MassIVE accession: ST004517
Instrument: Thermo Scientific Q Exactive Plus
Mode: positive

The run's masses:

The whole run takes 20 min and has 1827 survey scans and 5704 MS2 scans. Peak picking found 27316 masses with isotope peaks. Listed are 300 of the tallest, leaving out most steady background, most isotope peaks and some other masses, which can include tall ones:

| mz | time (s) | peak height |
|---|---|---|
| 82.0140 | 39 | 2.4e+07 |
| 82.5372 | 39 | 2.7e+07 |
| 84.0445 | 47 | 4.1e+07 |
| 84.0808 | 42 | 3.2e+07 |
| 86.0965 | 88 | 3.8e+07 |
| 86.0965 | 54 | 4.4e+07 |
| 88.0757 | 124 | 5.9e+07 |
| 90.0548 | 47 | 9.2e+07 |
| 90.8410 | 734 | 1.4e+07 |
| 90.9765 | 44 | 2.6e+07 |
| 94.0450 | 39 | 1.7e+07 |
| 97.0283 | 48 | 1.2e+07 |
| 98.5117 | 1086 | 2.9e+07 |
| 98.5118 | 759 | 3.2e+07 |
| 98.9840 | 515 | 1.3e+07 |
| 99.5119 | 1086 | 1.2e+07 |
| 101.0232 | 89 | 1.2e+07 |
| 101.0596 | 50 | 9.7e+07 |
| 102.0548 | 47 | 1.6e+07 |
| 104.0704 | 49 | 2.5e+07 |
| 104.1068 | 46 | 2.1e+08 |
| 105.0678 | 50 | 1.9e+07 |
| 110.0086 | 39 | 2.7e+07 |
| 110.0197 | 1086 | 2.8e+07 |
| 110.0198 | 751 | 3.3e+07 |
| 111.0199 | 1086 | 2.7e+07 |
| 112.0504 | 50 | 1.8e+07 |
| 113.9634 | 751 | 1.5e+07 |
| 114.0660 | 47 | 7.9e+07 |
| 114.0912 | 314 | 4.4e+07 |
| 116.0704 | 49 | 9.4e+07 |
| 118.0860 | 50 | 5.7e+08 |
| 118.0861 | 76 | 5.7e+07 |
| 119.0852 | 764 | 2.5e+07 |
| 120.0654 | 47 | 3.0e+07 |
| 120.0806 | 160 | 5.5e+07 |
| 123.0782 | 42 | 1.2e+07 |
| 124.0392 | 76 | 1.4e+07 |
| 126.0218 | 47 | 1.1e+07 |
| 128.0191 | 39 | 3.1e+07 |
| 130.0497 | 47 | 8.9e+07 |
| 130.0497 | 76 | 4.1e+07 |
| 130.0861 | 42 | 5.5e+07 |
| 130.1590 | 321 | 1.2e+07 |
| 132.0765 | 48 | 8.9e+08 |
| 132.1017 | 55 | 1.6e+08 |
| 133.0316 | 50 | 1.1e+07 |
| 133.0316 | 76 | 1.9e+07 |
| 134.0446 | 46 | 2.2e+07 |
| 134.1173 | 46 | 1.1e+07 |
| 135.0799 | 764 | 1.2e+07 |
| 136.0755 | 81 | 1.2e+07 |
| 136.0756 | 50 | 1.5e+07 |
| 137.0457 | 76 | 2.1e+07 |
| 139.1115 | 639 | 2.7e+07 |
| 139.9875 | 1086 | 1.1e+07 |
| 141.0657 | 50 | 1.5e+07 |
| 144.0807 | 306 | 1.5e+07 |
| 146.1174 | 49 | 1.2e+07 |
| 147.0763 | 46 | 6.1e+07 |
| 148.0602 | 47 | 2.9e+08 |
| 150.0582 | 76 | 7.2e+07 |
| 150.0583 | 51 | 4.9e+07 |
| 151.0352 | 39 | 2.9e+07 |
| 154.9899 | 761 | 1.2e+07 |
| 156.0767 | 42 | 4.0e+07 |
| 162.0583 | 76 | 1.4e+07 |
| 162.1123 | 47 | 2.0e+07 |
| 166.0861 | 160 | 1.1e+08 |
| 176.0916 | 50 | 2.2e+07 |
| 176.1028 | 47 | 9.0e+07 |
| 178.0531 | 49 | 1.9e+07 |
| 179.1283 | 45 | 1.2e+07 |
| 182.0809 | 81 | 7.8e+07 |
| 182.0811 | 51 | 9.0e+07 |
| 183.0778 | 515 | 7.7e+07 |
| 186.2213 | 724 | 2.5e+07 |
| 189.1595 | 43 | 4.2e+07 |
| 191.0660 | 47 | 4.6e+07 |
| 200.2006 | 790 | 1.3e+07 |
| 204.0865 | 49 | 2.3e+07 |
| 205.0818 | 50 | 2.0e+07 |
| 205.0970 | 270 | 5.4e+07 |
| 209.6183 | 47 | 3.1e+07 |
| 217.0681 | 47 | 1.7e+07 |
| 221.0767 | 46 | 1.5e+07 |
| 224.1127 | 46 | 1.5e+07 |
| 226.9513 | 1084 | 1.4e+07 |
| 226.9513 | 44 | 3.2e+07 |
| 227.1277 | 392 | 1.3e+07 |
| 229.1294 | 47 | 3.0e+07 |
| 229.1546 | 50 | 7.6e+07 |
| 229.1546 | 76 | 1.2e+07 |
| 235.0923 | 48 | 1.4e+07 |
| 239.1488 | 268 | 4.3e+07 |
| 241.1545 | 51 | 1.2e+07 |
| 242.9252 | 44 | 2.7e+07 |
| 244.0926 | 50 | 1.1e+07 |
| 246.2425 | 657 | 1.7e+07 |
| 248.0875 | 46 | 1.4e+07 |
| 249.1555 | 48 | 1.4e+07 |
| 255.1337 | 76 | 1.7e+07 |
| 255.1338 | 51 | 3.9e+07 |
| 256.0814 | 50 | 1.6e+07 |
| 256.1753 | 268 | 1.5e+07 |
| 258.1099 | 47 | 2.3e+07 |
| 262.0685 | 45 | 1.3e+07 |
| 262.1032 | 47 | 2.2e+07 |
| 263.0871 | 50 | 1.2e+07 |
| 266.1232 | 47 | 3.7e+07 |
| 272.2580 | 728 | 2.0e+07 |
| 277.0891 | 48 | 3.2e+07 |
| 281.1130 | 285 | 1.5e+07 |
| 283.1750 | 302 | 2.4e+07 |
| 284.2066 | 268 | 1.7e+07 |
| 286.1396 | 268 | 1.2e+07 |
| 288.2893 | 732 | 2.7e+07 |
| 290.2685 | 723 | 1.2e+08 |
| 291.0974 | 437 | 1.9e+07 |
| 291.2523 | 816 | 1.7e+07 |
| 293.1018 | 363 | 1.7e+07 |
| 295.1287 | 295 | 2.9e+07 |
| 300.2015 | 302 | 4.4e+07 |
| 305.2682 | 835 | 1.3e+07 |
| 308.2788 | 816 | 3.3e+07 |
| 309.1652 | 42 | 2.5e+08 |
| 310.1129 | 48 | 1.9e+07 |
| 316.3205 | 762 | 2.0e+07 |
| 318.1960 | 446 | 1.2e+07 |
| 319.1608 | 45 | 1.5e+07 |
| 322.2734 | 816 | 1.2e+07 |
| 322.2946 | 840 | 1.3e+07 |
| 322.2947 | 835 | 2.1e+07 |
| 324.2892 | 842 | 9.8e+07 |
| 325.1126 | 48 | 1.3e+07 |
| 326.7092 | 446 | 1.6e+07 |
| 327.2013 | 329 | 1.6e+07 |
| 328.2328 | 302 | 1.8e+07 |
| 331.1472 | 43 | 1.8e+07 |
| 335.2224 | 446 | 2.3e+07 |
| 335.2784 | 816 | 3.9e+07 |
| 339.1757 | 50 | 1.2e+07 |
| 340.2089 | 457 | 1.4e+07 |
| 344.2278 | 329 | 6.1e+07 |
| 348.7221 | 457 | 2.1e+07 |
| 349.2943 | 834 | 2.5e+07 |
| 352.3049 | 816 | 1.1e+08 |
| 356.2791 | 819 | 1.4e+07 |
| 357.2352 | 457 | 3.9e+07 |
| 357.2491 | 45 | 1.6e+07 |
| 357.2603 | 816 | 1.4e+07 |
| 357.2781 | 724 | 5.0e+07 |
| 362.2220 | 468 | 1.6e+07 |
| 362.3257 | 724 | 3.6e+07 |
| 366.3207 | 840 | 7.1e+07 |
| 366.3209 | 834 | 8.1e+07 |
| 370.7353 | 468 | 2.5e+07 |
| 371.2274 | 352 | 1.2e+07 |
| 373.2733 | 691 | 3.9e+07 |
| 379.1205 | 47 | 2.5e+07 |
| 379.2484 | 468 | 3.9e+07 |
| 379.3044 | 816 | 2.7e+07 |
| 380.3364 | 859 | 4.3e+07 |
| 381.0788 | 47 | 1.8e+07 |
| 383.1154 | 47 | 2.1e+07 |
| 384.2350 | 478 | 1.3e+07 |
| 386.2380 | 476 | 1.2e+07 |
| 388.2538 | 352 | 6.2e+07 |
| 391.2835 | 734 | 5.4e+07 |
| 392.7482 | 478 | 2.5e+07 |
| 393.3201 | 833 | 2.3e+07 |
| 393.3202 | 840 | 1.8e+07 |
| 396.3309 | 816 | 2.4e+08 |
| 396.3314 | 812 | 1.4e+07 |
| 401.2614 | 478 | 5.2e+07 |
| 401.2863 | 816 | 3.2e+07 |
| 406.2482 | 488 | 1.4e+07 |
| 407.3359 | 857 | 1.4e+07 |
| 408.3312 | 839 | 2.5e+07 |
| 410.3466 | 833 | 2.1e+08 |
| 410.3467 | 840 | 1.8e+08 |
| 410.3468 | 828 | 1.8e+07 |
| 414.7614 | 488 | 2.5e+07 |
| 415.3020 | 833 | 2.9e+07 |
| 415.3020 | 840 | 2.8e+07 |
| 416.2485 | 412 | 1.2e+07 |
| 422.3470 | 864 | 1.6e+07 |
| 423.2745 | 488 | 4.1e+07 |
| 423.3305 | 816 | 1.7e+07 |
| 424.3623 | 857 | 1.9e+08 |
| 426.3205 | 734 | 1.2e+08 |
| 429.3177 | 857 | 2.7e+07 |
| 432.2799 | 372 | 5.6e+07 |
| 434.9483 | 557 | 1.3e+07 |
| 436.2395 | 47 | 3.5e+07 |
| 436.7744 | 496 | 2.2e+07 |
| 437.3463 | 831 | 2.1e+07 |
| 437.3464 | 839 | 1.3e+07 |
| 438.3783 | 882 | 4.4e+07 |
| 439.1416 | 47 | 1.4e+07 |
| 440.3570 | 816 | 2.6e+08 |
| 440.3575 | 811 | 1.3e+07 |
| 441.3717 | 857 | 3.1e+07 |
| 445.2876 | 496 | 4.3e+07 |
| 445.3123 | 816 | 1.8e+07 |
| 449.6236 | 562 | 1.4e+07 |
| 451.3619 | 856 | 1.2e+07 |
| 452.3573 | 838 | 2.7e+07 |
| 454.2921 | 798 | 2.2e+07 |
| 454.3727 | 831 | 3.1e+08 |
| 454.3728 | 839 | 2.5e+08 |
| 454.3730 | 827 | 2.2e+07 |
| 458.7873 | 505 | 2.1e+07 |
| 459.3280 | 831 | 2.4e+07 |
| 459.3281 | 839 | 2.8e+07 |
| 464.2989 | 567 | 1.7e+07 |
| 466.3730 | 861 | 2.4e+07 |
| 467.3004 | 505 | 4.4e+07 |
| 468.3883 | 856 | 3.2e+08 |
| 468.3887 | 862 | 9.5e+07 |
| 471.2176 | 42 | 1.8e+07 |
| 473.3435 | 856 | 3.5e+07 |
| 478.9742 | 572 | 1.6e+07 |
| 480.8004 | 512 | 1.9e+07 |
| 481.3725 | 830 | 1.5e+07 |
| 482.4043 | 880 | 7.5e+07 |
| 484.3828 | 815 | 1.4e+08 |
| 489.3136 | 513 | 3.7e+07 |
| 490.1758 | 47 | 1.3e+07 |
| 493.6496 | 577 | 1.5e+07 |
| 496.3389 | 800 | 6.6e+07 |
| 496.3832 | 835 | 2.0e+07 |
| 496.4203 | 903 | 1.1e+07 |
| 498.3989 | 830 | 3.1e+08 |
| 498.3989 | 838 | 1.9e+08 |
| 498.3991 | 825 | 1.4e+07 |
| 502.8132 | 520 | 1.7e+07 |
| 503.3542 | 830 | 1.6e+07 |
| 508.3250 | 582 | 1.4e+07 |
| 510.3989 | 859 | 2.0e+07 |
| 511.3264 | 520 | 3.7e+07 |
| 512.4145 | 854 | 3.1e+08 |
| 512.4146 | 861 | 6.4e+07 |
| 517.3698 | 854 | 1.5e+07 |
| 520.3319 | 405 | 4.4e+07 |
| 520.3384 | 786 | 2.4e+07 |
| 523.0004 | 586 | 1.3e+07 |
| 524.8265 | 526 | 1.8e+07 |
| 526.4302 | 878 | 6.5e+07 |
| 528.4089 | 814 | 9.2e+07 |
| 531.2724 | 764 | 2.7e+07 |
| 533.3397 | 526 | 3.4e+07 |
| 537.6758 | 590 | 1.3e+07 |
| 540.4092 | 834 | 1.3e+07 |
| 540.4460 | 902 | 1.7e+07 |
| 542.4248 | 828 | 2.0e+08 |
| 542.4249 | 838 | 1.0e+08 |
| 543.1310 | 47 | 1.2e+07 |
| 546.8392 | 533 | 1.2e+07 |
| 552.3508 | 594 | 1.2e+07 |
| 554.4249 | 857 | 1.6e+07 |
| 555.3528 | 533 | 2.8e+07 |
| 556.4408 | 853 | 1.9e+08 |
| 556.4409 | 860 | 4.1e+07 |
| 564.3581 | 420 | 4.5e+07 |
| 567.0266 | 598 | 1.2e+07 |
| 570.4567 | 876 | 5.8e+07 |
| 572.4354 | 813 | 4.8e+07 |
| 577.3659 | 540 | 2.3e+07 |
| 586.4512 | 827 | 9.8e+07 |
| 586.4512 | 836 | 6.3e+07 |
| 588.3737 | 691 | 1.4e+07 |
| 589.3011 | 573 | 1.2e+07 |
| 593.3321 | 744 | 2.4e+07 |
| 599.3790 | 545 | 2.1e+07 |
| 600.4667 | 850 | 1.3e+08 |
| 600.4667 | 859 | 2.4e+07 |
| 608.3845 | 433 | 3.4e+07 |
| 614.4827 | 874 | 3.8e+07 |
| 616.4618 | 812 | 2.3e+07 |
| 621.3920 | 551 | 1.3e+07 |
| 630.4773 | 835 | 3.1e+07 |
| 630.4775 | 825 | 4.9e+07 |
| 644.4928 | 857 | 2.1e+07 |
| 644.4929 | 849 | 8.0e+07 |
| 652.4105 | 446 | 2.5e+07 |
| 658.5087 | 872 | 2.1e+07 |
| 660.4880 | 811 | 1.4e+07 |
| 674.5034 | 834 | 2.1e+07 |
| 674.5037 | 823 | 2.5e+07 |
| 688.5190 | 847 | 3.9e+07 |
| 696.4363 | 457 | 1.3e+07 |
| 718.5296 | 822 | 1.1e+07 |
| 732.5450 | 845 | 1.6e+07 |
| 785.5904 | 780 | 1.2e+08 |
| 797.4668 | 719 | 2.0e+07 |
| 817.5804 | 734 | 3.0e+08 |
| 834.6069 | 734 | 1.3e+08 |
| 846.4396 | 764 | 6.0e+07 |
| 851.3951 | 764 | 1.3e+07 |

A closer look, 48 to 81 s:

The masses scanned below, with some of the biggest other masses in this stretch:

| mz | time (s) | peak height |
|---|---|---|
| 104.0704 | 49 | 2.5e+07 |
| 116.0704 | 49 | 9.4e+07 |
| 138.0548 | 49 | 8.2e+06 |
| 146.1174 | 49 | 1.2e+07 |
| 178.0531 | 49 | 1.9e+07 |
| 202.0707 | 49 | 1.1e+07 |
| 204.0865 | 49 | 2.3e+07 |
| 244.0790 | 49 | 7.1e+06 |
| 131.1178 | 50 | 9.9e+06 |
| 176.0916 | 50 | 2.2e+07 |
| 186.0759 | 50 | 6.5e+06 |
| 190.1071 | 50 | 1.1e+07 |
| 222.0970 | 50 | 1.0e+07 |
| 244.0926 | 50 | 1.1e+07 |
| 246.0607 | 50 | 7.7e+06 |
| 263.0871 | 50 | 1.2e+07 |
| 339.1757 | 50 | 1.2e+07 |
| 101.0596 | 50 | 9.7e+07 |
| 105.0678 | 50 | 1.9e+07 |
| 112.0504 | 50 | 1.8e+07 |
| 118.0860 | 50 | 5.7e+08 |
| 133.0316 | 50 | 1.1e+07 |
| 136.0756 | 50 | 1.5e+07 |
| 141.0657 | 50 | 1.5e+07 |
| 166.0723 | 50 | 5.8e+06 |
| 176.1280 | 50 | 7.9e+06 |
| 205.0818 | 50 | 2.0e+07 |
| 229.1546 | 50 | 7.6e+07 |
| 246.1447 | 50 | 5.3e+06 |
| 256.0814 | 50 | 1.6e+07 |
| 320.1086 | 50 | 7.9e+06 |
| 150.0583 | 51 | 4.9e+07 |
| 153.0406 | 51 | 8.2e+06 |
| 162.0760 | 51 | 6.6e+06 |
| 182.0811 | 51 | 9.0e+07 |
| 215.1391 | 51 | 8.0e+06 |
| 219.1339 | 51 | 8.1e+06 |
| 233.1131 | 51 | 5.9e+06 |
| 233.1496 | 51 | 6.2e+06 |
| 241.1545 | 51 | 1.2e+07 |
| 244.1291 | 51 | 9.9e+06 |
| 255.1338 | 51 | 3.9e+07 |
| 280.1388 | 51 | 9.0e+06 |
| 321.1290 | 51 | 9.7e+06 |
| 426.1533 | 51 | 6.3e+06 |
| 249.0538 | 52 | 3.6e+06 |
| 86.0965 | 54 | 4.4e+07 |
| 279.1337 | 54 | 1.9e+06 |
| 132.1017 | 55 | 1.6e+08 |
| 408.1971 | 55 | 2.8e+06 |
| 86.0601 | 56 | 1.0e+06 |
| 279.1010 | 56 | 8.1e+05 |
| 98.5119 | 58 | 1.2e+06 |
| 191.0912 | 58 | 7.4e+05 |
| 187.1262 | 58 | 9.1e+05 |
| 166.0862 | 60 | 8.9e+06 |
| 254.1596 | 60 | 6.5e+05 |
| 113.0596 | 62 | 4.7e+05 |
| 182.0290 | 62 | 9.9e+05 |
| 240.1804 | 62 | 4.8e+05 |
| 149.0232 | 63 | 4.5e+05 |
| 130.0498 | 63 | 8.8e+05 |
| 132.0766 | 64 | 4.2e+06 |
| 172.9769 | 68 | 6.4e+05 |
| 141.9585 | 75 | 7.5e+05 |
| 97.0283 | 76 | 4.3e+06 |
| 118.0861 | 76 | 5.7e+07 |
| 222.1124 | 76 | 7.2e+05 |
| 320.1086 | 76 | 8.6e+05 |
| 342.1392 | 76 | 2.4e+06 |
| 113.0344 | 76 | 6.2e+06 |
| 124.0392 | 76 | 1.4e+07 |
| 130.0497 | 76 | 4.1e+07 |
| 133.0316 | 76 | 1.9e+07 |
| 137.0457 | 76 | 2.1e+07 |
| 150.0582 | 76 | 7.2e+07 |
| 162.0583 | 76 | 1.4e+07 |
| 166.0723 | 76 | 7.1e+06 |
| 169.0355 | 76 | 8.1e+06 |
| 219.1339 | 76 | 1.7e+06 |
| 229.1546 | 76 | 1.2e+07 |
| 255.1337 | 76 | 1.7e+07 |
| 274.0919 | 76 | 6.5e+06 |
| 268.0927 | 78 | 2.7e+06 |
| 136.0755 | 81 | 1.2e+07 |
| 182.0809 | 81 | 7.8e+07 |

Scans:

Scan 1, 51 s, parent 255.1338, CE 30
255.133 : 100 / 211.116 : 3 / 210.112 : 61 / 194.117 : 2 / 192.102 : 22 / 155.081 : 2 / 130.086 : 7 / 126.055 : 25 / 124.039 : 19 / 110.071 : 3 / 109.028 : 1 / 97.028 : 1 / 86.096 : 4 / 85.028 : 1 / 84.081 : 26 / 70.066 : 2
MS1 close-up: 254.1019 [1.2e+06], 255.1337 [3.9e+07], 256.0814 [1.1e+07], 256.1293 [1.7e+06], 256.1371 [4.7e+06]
Likely formula C12H18N2O4 ([M+H]+, ion C12H19N2O4+). Class: Carboxylic acids and derivatives.
Peak formulas, by exact mass: m/z 84.081 C5H10N+ | m/z 86.096 C5H12N+ | m/z 124.039 C6H6NO2+ | m/z 126.055 C6H8NO2+ | m/z 130.086 C6H12NO2+ | m/z 192.102 C11H14NO2+ (loss of CH5NO2) | m/z 210.112 C11H16NO3+ (loss of CH3NO) | m/z 255.133 C12H19N2O4+ (precursor)

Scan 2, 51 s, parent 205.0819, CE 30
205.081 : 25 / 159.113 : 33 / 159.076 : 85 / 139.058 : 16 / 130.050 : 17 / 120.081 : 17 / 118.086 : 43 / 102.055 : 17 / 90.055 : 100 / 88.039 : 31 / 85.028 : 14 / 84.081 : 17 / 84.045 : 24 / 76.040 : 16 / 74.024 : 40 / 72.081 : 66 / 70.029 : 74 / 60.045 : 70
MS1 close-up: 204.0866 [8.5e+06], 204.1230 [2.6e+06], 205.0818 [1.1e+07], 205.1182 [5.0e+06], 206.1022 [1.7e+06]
Likely formula C7H12N2O5 ([M+H]+, ion C7H13N2O5+).
Peak formulas, by exact mass: m/z 60.045 C2H6NO+ | m/z 70.029 C3H4NO+ | m/z 72.081 C4H10N+ | m/z 74.024 C2H4NO2+ | m/z 76.040 C2H6NO2+ | m/z 84.045 C4H6NO+ | m/z 84.081 C5H10N+ | m/z 85.028 C4H5O2+ | m/z 88.039 C3H6NO2+ | m/z 90.055 C3H8NO2+ | m/z 102.055 C4H8NO2+ | m/z 118.086 C5H12NO2+ (loss of C2HNO3) | m/z 130.050 C5H8NO3+ (loss of C2H5NO2) | m/z 159.076 C6H11N2O3+ (loss of CH2O2) | m/z 205.081 C7H13N2O5+ (precursor)

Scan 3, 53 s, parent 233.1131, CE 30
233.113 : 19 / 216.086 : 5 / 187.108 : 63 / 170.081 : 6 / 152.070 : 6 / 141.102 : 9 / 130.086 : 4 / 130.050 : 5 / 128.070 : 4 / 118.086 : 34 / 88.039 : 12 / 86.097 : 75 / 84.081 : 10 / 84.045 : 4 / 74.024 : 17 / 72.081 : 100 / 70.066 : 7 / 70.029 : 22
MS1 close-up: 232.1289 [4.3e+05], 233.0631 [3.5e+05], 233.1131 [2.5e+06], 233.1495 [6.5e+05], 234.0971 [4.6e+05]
C9H16N2O5, [M+H]+: Aspartyl-Valine or an isomer (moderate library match). CC(C)C(NC(=O)C(N)CC(=O)O)C(=O)O Could also be gamma-Glutamyl-2-aminobutyric acid (CCC(NC(=O)CCC(N)C(=O)O)C(=O)O). Class: Organic acids and derivatives / Carboxylic acids and derivatives.
Peak formulas, by exact mass: m/z 70.029 C3H4NO+ | m/z 72.081 C4H10N+ | m/z 74.024 C2H4NO2+ | m/z 118.086 C5H12NO2+ | m/z 141.102 C7H13N2O+ (loss of C2H4O4) | m/z 187.108 C8H15N2O3+ (loss of CH2O2) | m/z 233.113 C9H17N2O5+ (precursor)

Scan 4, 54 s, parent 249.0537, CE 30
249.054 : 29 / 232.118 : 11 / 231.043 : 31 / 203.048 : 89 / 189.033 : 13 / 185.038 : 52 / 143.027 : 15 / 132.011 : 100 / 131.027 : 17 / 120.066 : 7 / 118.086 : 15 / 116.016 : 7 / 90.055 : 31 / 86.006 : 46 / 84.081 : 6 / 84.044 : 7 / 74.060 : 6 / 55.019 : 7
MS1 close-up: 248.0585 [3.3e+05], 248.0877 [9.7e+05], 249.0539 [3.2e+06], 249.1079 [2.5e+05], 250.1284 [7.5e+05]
Likely formula C8H12N2O5S ([M+H]+, ion C8H13N2O5S+). Class: Carboxylic acids and derivatives.
Peak formulas, by exact mass: m/z 55.019 C3H3O+ | m/z 74.060 C3H8NO+ | m/z 84.044 C4H6NO+ | m/z 84.081 C5H10N+ | m/z 86.006 C3H4NS+ | m/z 90.055 C3H8NO2+ | m/z 116.016 C4H6NOS+ | m/z 118.086 C5H12NO2+ | m/z 120.066 C4H10NO3+ | m/z 131.027 C4H7N2OS+ | m/z 132.011 C4H6NO2S+ | m/z 143.027 C5H7N2OS+ | m/z 185.038 C7H9N2O2S+ (loss of CH2O2 + H2O) | m/z 189.033 C6H9N2O3S+ (loss of C2H4O2) | m/z 203.048 C7H11N2O3S+ (loss of CH2O2) | m/z 231.043 C8H11N2O4S+ (loss of H2O) | m/z 249.054 C8H13N2O5S+ (precursor)

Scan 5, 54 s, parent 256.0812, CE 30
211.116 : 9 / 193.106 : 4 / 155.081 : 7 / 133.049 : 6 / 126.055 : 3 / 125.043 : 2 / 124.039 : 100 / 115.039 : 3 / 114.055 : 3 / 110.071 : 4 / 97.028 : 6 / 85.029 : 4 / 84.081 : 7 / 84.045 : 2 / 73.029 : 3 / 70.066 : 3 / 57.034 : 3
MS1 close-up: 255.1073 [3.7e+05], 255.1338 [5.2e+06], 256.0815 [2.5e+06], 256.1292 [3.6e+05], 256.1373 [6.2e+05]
Composition C11H14NO6+; not identified further.
Peak formulas, by exact mass: m/z 84.081 C5H10N+ | m/z 97.028 C5H5O2+ | m/z 124.039 C6H6NO2+ | m/z 133.049 C5H9O4+

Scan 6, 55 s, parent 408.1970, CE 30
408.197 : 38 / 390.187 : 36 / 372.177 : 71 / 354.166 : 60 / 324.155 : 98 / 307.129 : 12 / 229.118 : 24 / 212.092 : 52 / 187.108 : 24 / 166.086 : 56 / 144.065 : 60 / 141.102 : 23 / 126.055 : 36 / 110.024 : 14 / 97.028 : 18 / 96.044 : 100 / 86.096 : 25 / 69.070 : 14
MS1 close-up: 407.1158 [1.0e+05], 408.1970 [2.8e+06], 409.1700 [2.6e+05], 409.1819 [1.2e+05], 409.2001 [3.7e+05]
Likely formula C16H29N3O9 ([M+H]+, ion C16H30N3O9+).
Peak formulas, by exact mass: m/z 69.070 C5H9+ | m/z 86.096 C5H12N+ | m/z 96.044 C5H6NO+ | m/z 97.028 C5H5O2+ | m/z 110.024 C5H4NO2+ | m/z 126.055 C6H8NO2+ | m/z 141.102 C7H13N2O+ | m/z 144.065 C6H10NO3+ | m/z 166.086 C9H12NO2+ | m/z 187.108 C8H15N2O3+ | m/z 212.092 C10H14NO4+ | m/z 229.118 C10H17N2O4+ | m/z 307.129 C15H19N2O5+ | m/z 324.155 C15H22N3O5+ | m/z 354.166 C16H24N3O6+ (loss of 3 H2O) | m/z 372.177 C16H26N3O7+ (loss of 2 H2O) | m/z 390.187 C16H28N3O8+ (loss of H2O) | m/z 408.197 C16H30N3O9+ (precursor)

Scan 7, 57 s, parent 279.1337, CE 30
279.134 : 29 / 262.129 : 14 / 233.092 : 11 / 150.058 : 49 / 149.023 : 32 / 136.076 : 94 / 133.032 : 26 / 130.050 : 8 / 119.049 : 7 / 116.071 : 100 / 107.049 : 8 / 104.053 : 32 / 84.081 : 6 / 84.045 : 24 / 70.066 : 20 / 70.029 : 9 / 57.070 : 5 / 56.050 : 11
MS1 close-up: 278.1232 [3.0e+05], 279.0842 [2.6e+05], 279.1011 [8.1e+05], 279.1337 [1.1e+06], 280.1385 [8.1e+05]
Small ions: 136.076 C8H10NO+, 130.050 C5H8NO3+, 116.071 C5H10NO2+, 107.049 C7H7O+, 84.081 C5H10N+, 84.045 C4H6NO+, 70.066 C4H8N+, 70.029 C3H4NO+. Commonly read as 136.076 (tyrosine immonium), 84.045 (glutamate or glutamine fragment), 70.066 (proline immonium), though other structures fit. The spectrum may be mixed.

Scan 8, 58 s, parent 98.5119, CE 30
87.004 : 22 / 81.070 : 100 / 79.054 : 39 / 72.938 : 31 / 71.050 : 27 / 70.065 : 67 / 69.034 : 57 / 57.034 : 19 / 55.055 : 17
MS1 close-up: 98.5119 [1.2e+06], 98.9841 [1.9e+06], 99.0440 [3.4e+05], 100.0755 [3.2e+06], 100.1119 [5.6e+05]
Unassigned. The spectrum may be mixed.

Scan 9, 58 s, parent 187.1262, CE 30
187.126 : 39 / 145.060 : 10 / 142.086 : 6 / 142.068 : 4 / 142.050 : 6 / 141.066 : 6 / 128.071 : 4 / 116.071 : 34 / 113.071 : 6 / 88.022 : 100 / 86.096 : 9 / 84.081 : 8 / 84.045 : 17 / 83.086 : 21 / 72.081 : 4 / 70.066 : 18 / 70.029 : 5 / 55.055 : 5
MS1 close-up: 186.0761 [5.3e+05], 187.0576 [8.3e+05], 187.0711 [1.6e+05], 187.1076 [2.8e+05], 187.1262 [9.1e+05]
Likely 3-cyclohexyl-1,1-dimethylthiourea, CN(C)C(=S)NC1CCCCC1 (C9H18N2S, [M+H]+). This scan alone may not settle the call. The spectrum may be mixed.
Ranked candidates for C9H18N2S [M+H]+: 3-cyclohexyl-1,1-dimethylthiourea, CN(C)C(=S)NC1CCCCC1, p=0.71 | not listed, p=0.29
Peak formulas, by exact mass: m/z 55.055 C4H7+ | m/z 70.066 C4H8N+ | m/z 72.081 C4H10N+ | m/z 83.086 C6H11+ from *C1CCCCC1 | m/z 84.081 C5H10N+ | m/z 86.096 C5H12N+ | m/z 88.022 C3H6NS+ (loss of C6H13N) | m/z 187.126 C9H19N2S+ (precursor)

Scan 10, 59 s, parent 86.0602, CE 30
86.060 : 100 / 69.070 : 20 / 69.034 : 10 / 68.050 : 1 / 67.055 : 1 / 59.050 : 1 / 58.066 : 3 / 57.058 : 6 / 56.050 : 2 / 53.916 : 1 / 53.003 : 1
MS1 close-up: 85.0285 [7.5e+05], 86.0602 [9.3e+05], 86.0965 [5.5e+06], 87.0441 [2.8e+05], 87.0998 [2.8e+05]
Likely formula C4H7NO ([M+H]+, ion C4H8NO+). The spectrum may be mixed.

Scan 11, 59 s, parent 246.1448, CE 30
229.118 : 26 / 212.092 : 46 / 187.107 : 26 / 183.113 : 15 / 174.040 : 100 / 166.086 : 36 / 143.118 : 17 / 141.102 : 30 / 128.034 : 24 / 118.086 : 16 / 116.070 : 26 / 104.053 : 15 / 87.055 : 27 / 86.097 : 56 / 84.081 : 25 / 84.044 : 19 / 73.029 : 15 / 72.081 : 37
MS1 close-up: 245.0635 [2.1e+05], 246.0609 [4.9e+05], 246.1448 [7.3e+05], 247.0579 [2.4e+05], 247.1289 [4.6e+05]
Likely formula C10H19N3O4 ([M+H]+, ion C10H20N3O4+). Class: Carboxylic acids and derivatives. The spectrum may be mixed.
Peak formulas, by exact mass: m/z 72.081 C4H10N+ | m/z 73.029 C3H5O2+ | m/z 84.044 C4H6NO+ | m/z 84.081 C5H10N+ | m/z 86.097 C5H12N+ | m/z 87.055 C3H7N2O+ | m/z 116.070 C5H10NO2+ | m/z 118.086 C5H12NO2+ | m/z 128.034 C5H6NO3+ | m/z 141.102 C7H13N2O+ | m/z 143.118 C7H15N2O+ | m/z 166.086 C9H12NO2+ | m/z 183.113 C9H15N2O2+ (loss of CH5NO2) | m/z 187.107 C8H15N2O3+ (loss of C2H5NO) | m/z 229.118 C10H17N2O4+ (loss of NH3)

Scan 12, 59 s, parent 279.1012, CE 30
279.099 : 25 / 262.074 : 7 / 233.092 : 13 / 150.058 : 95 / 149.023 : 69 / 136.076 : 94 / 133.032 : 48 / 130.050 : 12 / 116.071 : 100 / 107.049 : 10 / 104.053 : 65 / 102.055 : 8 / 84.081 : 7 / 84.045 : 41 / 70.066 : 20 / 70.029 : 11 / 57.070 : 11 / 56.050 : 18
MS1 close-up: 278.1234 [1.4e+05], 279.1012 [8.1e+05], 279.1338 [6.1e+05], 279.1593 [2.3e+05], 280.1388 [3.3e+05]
Likely gamma-Glutamylmethionine, CSCCC(NC(=O)CCC(N)C(=O)O)C(=O)O or a close isomer (C10H18N2O5S, [M+H]+). Class: Carboxylic acids and derivatives. The spectrum may be mixed.
Ranked candidates for C10H18N2O5S [M+H]+: gamma-Glutamylmethionine, CSCCC(NC(=O)CCC(N)C(=O)O)C(=O)O, p=0.27 | not listed, p=0.73
Peak formulas, by exact mass: m/z 56.050 C3H6N+ | m/z 57.070 C4H9+ | m/z 70.029 C3H4NO+ | m/z 70.066 C4H8N+ | m/z 84.045 C4H6NO+ | m/z 84.081 C5H10N+ | m/z 102.055 C4H8NO2+ | m/z 104.053 C4H10NS+ | m/z 107.049 C7H7O+ | m/z 116.071 C5H10NO2+ | m/z 130.050 C5H8NO3+ | m/z 133.032 C5H9O2S+ | m/z 136.076 C8H10NO+ | m/z 149.023 C8H5O3+ | m/z 150.058 C5H12NO2S+ | m/z 262.074 C10H16NO5S+ (loss of NH3) | m/z 279.099 C10H19N2O5S+ (precursor)

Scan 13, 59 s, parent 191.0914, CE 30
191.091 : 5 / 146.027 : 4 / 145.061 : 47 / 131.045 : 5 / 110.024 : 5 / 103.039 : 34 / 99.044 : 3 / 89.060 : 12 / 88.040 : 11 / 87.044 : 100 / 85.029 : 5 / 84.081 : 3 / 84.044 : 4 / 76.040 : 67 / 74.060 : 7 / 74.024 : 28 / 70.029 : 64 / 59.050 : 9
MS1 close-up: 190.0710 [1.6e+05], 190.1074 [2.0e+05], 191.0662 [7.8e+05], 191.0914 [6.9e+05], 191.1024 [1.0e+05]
Ion formula probably C8H15O5+. Some main peaks are unassigned, so the spectrum may be mixed. The spectrum may be mixed.

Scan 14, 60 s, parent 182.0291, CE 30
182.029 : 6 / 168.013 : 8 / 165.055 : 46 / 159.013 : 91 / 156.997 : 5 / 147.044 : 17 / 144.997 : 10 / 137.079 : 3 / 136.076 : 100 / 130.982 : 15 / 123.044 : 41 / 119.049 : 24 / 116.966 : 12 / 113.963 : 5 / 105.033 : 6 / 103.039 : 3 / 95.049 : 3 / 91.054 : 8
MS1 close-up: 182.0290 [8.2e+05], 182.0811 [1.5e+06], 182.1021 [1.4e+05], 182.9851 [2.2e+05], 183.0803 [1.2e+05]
Unknown. The spectrum may be mixed.

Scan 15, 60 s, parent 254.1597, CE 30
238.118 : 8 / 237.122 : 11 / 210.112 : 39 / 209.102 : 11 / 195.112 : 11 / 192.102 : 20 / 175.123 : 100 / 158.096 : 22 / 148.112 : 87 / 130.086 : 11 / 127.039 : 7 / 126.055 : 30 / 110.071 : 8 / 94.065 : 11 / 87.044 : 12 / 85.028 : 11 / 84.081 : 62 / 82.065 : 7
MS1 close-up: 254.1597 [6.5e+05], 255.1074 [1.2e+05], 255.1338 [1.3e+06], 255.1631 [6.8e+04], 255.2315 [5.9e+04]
Likely formula C11H19N5O2 ([M+H]+, ion C11H20N5O2+). This scan alone may not settle the call.
Ranked candidates for C11H19N5O2 [M+H]+: Verpacamide A, NC(N)=NCCCC1NC(=O)C2CCCN2C1=O, p=0.42 | not listed, p=0.58
Peak formulas, by exact mass: m/z 82.065 C5H8N+ | m/z 84.081 C5H10N+ | m/z 85.028 C4H5O2+ | m/z 87.044 C4H7O2+ | m/z 94.065 C6H8N+ | m/z 110.071 C5H8N3+ | m/z 126.055 C6H8NO2+ | m/z 130.086 C6H12NO2+ | m/z 195.112 C10H15N2O2+ (loss of CH5N3)

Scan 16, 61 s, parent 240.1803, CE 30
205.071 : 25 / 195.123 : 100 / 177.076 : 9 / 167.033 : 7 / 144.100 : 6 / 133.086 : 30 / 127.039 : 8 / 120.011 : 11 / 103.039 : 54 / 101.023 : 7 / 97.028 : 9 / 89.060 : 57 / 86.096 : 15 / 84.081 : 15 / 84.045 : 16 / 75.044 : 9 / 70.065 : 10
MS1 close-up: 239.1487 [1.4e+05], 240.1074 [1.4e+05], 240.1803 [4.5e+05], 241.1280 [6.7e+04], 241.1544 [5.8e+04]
Tentatively 3,6,9,12-Tetraoxatetradecan-1-ol, CCOCCOCCOCCOCCO (C10H22O5, [M+NH4]+). Class: Organooxygen compounds. This scan alone may not settle the call.
Ranked candidates for C10H22O5 [M+NH4]+: 3,6,9,12-Tetraoxatetradecan-1-ol, CCOCCOCCOCCOCCO, p=0.68 | not listed, p=0.32
Peak formulas, by exact mass: m/z 75.044 C3H7O2+ | m/z 89.060 C4H9O2+ | m/z 97.028 C5H5O2+ | m/z 101.023 C4H5O3+ | m/z 103.039 C4H7O3+ | m/z 195.123 C8H19O5+ (loss of C2H7N)

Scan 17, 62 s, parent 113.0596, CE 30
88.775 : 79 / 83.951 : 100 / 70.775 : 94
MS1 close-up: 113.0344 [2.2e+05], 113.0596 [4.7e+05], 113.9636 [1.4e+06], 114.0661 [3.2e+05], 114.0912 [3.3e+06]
Ion formula probably C6H9O2+. This scan alone may not settle the call. Some main peaks are unassigned, so the spectrum may be mixed. The spectrum may be mixed.

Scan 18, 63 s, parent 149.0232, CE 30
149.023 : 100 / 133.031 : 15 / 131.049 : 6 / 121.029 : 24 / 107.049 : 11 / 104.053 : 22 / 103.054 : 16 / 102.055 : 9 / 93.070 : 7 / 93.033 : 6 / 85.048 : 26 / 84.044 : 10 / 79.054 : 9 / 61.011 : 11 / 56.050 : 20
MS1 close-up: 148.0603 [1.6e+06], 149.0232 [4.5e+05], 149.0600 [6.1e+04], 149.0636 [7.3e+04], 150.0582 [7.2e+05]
Ion formula probably C8H5O3+. The call may need more than this one scan.

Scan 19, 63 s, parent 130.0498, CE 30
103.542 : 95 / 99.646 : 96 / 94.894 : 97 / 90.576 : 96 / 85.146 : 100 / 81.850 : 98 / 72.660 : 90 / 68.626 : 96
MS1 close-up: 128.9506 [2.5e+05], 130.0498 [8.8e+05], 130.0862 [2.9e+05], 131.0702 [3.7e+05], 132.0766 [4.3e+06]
Ion formula probably C5H8NO3+. This scan alone may not settle the call. Some main peaks are unassigned, so the spectrum may be mixed.

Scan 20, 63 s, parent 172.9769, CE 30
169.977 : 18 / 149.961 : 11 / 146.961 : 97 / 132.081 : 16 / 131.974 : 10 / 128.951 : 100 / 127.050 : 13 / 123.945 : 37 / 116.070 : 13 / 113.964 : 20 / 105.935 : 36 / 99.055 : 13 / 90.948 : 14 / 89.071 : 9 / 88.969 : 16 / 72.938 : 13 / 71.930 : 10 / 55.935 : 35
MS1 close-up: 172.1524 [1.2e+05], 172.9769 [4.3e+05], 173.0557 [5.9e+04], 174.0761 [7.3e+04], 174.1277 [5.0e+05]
Reads as inorganic or metal-containing ion.

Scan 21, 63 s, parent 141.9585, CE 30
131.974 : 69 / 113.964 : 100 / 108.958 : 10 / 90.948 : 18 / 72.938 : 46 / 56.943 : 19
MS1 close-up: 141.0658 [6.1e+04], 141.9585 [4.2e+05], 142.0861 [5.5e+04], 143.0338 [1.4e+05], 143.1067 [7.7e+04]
Reads as inorganic or metal-containing ion.

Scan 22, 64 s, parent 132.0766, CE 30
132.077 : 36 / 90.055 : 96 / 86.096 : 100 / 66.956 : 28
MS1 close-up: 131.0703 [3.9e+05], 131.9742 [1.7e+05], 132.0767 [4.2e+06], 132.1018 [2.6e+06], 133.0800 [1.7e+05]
Ion formula probably C4H10N3O2+.

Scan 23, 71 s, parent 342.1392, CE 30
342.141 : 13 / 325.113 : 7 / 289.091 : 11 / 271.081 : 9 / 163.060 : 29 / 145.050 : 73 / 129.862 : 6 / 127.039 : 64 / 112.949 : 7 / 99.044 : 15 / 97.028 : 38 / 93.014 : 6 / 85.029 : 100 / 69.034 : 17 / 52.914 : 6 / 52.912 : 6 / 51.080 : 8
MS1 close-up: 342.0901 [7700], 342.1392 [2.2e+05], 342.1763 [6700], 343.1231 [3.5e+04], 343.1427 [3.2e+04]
Likely formula C12H20O10 ([M+NH4]+, ion C12H24NO10+).
Ranked candidates for C12H20O10 [M+NH4]+: bis-fructose 2',1:2,1'-dianhydride, OCC1OC2(COC3(CO2)OC(CO)C(O)C3O)C(O)C1O, p=0.11 | OCC1OC(O)C(O)C(O)C1OC1OC2COC(C2O)C1O, p=0.10 | OCC1OC2OCC3(OCC(O)C(O)C3O)OC2C(O)C1O, p=0.10 | OCC1OC2OC3C(OC(CO)C(O)C3O)OC2C(O)C1O, p=0.10 | OCC1OC2OCC3(OC(CO)C(O)C3O)OC2C(O)C1O, p=0.09 | not listed, p=0.50
Peak formulas, by exact mass: m/z 69.034 C4H5O+ | m/z 85.029 C4H5O2+ | m/z 97.028 C5H5O2+ | m/z 99.044 C5H7O2+ | m/z 127.039 C6H7O3+ | m/z 145.050 C6H9O4+ | m/z 163.060 C6H11O5+ | m/z 271.081 C12H15O7+ | m/z 289.091 C12H17O8+ (loss of 2 H2O + NH3) | m/z 325.113 C12H21O10+ (loss of NH3) | m/z 342.141 C12H24NO10+ (precursor)

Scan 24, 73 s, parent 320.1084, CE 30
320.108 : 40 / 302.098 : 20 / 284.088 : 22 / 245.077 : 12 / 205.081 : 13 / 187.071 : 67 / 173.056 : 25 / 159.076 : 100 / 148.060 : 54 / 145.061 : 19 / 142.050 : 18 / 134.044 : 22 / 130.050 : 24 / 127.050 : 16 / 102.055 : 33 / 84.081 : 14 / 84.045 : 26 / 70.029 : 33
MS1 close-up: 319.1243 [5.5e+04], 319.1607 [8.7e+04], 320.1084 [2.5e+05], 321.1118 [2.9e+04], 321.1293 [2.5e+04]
Likely formula C11H17N3O8 ([M+H]+, ion C11H18N3O8+).
Peak formulas, by exact mass: m/z 70.029 C3H4NO+ | m/z 84.045 C4H6NO+ | m/z 84.081 C5H10N+ | m/z 102.055 C4H8NO2+ | m/z 127.050 C5H7N2O2+ | m/z 130.050 C5H8NO3+ | m/z 134.044 C4H8NO4+ | m/z 142.050 C6H8NO3+ | m/z 145.061 C5H9N2O3+ | m/z 148.060 C5H10NO4+ | m/z 159.076 C6H11N2O3+ | m/z 173.056 C6H9N2O4+ | m/z 187.071 C7H11N2O4+ | m/z 205.081 C7H13N2O5+ | m/z 245.077 C9H13N2O6+ (loss of C2H5NO2) | m/z 284.088 C11H14N3O6+ (loss of 2 H2O) | m/z 302.098 C11H16N3O7+ (loss of H2O) | m/z 320.108 C11H18N3O8+ (precursor)

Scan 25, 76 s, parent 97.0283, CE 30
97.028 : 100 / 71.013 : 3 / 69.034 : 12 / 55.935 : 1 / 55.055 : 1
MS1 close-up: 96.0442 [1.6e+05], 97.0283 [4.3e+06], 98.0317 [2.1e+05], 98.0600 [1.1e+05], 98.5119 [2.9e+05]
Comes out with scan 23, whose fragments include this mass, so it may be a piece formed before the scan. Going by this scan only: Composition C5H5O2+; not identified further.
Ranked candidates for C5H4O2 [M+H]+: Furfural, O=Cc1ccco1, p=0.15 | 2-methyl-3-oxocyclopropene-1-carbaldehyde, Cc1c(C=O)c1=O, p=0.04 | not listed, p=0.81
Peak formulas, by exact mass: m/z 69.034 C4H5O+ (loss of CO) | m/z 71.013 C3H3O2+ (loss of C2H2) | m/z 97.028 C5H5O2+ (precursor)

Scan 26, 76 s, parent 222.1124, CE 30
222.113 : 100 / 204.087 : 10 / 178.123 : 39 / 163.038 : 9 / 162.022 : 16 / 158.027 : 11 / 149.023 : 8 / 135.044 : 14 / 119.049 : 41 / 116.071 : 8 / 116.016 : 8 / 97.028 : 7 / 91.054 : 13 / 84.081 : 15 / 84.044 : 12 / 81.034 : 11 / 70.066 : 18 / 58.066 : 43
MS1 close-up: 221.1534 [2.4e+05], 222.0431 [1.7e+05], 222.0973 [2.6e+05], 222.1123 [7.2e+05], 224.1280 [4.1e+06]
Composition C12H16NO3+; not identified further.
Ranked candidates for C12H16NO3 [M]+: C[N+](C)(C)CC(=O)c1ccc(C(=O)O)cc1 (in silico), p=0.10 | C[N+](C)(C)C(C(=O)O)C(=O)c1ccccc1 (in silico), p=0.10 | not listed, p=0.80
Peak formulas, by exact mass: m/z 58.066 C3H8N+ | m/z 70.066 C4H8N+ | m/z 81.034 C5H5O+ | m/z 84.044 C4H6NO+ | m/z 84.081 C5H10N+ | m/z 91.054 C7H7+ | m/z 97.028 C5H5O2+ | m/z 116.071 C5H10NO2+ | m/z 119.049 C8H7O+ | m/z 135.044 C8H7O2+ (loss of C4H9NO) | m/z 149.023 C8H5O3+ (loss of C4H11N) | m/z 163.038 C9H7O3+ (loss of C3H9N) | m/z 178.123 C11H16NO+ (loss of CO2) | m/z 222.113 C12H16NO3+ (precursor)

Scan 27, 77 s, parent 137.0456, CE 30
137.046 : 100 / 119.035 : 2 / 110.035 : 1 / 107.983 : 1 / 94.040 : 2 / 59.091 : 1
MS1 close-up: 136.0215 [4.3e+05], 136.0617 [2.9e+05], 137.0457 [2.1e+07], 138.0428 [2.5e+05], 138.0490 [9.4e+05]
Likely formula C5H4N4O ([M+H]+, ion C5H5N4O+).
Ranked candidates for C5H4N4O [M+H]+: Hypoxanthine, Oc1ncnc2nc[nH]c12, p=0.34 | Allopurinol, Oc1ncnc2n[nH]cc12, p=0.17 | 7-hydroxypurine, On1cnc2ncncc21, p=0.06 | not listed, p=0.43
Peak formulas, by exact mass: m/z 94.040 C4H4N3+ (loss of HNCO) | m/z 110.035 C4H4N3O+ (loss of HCN) | m/z 119.035 C5H3N4+ (loss of H2O) | m/z 137.046 C5H5N4O+ (precursor)

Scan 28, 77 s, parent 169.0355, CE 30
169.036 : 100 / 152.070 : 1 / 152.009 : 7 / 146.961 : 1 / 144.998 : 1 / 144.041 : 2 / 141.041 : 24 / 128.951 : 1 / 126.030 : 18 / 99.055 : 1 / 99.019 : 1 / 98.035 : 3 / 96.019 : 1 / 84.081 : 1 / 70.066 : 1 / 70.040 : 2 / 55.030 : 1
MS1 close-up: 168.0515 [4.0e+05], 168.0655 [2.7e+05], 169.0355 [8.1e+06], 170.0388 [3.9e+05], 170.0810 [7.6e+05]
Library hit: Uric acid; C5H4N4O3; [M+H]+; O=c1[nH]c(=O)c2[nH]c(=O)[nH]c2[nH]1. Belongs to Imidazopyrimidines.
Peak formulas, by exact mass: m/z 96.019 C3H2N3O+ (loss of C2H3NO2) | m/z 98.035 C3H4N3O+ (loss of C2HNO2) | m/z 99.019 C3H3N2O2+ (loss of C2H2N2O) | m/z 126.030 C4H4N3O2+ (loss of HNCO) | m/z 141.041 C4H5N4O2+ (loss of CO) | m/z 169.036 C5H5N4O3+ (precursor)

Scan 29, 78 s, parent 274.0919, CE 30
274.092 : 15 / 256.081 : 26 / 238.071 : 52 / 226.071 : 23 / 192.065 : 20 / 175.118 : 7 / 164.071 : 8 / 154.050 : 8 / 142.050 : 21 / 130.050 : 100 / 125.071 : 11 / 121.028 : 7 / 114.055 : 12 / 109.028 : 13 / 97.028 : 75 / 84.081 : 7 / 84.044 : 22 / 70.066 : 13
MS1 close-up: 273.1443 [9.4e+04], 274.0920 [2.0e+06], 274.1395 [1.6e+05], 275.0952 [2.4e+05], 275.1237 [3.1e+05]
Composition C11H16NO7+; not identified further. Class: Carboxylic acids and derivatives.
Ranked candidates for C11H17NO8 [M+H-H2O]+: N-Fructosyl pyroglutamate, O=C(O)C1CCC(=O)N1CC1(O)OC(CO)C(O)C1O, p=0.12 | O=C(O)C1CCC(=O)N1CC1(O)OCC(O)C(O)C1O, p=0.07 | O=C(CN1C(=O)CCC1C(=O)O)C(O)C(O)C(O)CO, p=0.04 | not listed, p=0.77
Peak formulas, by exact mass: m/z 70.066 C4H8N+ | m/z 84.044 C4H6NO+ | m/z 84.081 C5H10N+ | m/z 97.028 C5H5O2+ | m/z 109.028 C6H5O2+ | m/z 114.055 C5H8NO2+ | m/z 121.028 C7H5O2+ | m/z 130.050 C5H8NO3+ | m/z 142.050 C6H8NO3+ | m/z 154.050 C7H8NO3+ | m/z 164.071 C9H10NO2+ | m/z 192.065 C10H10NO3+ | m/z 226.071 C10H12NO5+ (loss of CH4O2) | m/z 238.071 C11H12NO5+ (loss of 2 H2O) | m/z 256.081 C11H14NO6+ (loss of H2O) | m/z 274.092 C11H16NO7+ (precursor)

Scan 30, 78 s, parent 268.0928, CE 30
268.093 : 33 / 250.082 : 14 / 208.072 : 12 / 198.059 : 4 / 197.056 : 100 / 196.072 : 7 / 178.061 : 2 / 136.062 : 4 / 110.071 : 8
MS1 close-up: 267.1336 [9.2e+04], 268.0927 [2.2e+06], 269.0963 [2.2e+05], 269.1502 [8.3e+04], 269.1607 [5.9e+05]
Ion formula probably C11H14N3O5+.
Peak formulas, by exact mass: m/z 110.071 C5H8N3+ | m/z 196.072 C8H10N3O3+ (loss of C3H4O2) | m/z 197.056 C8H9N2O4+ (loss of C3H5NO) | m/z 208.072 C9H10N3O3+ (loss of C2H4O2) | m/z 250.082 C11H12N3O4+ (loss of H2O) | m/z 268.093 C11H14N3O5+ (precursor)

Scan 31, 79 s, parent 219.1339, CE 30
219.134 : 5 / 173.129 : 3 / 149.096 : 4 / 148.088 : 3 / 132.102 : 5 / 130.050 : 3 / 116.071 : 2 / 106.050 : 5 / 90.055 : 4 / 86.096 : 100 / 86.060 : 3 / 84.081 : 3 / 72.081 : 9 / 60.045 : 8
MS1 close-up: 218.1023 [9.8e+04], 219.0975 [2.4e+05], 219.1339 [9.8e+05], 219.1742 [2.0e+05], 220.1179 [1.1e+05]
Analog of Leu-Glu (CC(C)CC(N)C(=O)NC(CCC(=O)O)C(=O)O); mass difference -42.0106, -C2H2O. So [M+H]+ of C9H18N2O4. The formula is firmer than the structure.
Peak formulas, by exact mass: m/z 60.045 C2H6NO+ | m/z 72.081 C4H10N+ | m/z 84.081 C5H10N+ | m/z 86.096 C5H12N+ | m/z 106.050 C3H8NO3+ | m/z 116.071 C5H10NO2+ | m/z 130.050 C5H8NO3+ (loss of C4H11NO) | m/z 173.129 C8H17N2O2+ (loss of CH2O2) | m/z 219.134 C9H19N2O4+ (precursor)

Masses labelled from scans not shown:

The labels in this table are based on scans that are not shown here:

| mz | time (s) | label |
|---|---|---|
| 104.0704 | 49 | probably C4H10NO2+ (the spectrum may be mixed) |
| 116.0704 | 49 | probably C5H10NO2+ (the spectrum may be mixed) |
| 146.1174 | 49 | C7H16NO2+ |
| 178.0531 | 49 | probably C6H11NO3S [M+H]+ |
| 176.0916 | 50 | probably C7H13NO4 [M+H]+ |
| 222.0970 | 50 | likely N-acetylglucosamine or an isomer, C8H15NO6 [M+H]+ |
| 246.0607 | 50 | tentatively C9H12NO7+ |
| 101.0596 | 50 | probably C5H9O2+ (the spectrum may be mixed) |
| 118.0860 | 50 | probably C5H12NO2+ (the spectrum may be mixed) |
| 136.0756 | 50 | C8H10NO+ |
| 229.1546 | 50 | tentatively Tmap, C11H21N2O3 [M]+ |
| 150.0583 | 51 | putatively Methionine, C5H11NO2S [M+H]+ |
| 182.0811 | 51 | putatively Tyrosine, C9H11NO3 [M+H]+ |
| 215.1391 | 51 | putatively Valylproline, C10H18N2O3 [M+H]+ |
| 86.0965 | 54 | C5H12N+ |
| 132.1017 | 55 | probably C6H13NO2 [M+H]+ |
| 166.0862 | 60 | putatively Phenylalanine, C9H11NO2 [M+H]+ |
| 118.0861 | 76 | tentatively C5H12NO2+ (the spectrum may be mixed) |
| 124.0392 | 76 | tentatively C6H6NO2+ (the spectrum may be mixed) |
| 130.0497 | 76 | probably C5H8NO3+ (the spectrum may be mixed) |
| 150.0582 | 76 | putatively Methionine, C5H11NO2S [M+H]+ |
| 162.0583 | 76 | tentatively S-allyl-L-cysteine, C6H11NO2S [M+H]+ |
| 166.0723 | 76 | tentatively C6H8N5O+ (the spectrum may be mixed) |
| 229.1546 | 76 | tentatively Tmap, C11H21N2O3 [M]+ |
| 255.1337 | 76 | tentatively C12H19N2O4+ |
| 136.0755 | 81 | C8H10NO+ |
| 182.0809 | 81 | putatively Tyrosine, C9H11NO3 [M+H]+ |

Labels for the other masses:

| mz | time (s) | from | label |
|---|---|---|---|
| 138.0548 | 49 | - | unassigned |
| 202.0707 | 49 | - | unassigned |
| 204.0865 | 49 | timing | probably [M+H-H2O]+ of the molecule that gives 222.0970 (likely N-acetylglucosamine or an isomer) |
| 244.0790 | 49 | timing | probably [M+Na]+ of the molecule that gives 222.0970 (likely N-acetylglucosamine or an isomer) |
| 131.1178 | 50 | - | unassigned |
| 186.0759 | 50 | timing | probably [M+H-2H2O]+ of the molecule that gives 222.0970 (likely N-acetylglucosamine or an isomer) |
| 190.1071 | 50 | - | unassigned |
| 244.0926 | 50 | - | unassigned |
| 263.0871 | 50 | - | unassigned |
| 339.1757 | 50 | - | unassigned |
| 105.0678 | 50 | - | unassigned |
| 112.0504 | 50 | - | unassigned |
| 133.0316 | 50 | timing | probably [M+H-NH3]+ of the molecule that gives 150.0583 (putatively Methionine) |
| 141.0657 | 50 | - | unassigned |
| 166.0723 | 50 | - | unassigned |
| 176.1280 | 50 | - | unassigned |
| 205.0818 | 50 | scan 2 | probably C7H12N2O5 [M+H]+ |
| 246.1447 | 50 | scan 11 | probably C10H19N3O4 [M+H]+ (the spectrum may be mixed) |
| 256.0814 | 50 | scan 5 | C11H14NO6+ |
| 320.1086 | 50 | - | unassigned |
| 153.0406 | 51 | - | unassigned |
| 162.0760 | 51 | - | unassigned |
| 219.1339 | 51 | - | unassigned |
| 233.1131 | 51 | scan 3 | tentatively Aspartyl-Valine or an isomer, C9H16N2O5 [M+H]+ |
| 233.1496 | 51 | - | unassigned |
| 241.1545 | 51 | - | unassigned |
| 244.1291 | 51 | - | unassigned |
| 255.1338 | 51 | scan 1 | probably C12H18N2O4 [M+H]+ |
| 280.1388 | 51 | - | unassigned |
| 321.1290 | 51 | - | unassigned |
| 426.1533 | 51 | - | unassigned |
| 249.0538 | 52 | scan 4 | probably C8H12N2O5S [M+H]+ |
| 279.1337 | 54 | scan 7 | unassigned |
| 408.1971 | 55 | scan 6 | probably C16H29N3O9 [M+H]+ |
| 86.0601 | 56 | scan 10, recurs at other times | probably C4H7NO [M+H]+ (the spectrum may be mixed) (perhaps background, or a peak's tail) |
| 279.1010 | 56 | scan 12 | likely gamma-Glutamylmethionine or an isomer, C10H18N2O5S [M+H]+ (the spectrum may be mixed) |
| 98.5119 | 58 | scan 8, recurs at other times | unassigned (perhaps background, or a peak's tail) |
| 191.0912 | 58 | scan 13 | tentatively C8H15O5+ (the spectrum may be mixed) |
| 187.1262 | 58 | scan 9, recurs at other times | likely 3-cyclohexyl-1,1-dimethylthiourea, C9H18N2S [M+H]+ (the spectrum may be mixed) (perhaps background, or a peak's tail) |
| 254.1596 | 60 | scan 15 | probably C11H19N5O2 [M+H]+ |
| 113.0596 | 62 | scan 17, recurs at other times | tentatively C6H9O2+ (the spectrum may be mixed) (perhaps background, or a peak's tail) |
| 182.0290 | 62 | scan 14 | unassigned |
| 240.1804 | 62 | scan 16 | tentatively 3,6,9,12-Tetraoxatetradecan-1-ol, C10H22O5 [M+NH4]+, usually a lab contaminant |
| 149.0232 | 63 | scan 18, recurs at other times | tentatively C8H5O3+ (perhaps background, or a peak's tail) |
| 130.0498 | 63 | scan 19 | tentatively C5H8NO3+ (the spectrum may be mixed) |
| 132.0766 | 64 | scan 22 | tentatively C4H10N3O2+ |
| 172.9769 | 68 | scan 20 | probably an inorganic or metal-containing ion |
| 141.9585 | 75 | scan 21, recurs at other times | probably an inorganic or metal-containing ion (perhaps background, or a peak's tail) |
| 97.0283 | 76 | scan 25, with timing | C5H5O2+, probably an in-source fragment of the molecule that gives 342.1392 (C12H20O10) |
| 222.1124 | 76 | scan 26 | C12H16NO3+ |
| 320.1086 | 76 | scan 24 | probably C11H17N3O8 [M+H]+ |
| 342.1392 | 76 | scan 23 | probably C12H20O10 [M+NH4]+ |
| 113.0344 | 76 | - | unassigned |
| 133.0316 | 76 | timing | probably [M+H-NH3]+ of the molecule that gives 150.0582 (putatively Methionine) |
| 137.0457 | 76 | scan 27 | probably C5H4N4O [M+H]+ |
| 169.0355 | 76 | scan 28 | putatively Uric acid, C5H4N4O3 [M+H]+ |
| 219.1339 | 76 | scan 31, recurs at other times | probably C9H18N2O4 [M+H]+ (perhaps background, or a peak's tail) |
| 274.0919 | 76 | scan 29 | C11H16NO7+ |
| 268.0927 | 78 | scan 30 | tentatively C11H14N3O5+ |

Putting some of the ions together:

- At 50 s, 4 masses probably come from one molecule, likely N-acetylglucosamine or an isomer (C8H15NO6): 222.0970 [M+H]+, 244.0790 [M+Na]+, 204.0865 [M+H-H2O]+ and 186.0759 [M+H-2H2O]+.
- At 51 s, 2 masses probably come from one molecule, putatively Methionine (C5H11NO2S): 150.0583 [M+H]+ and 133.0316 [M+H-NH3]+.
- At 76 s, 2 masses probably come from one molecule, C12H20O10: 342.1392 [M+NH4]+ and 97.0283 fragment.
- At 76 s, 2 masses probably come from one molecule, putatively Methionine (C5H11NO2S): 150.0582 [M+H]+ and 133.0316 [M+H-NH3]+.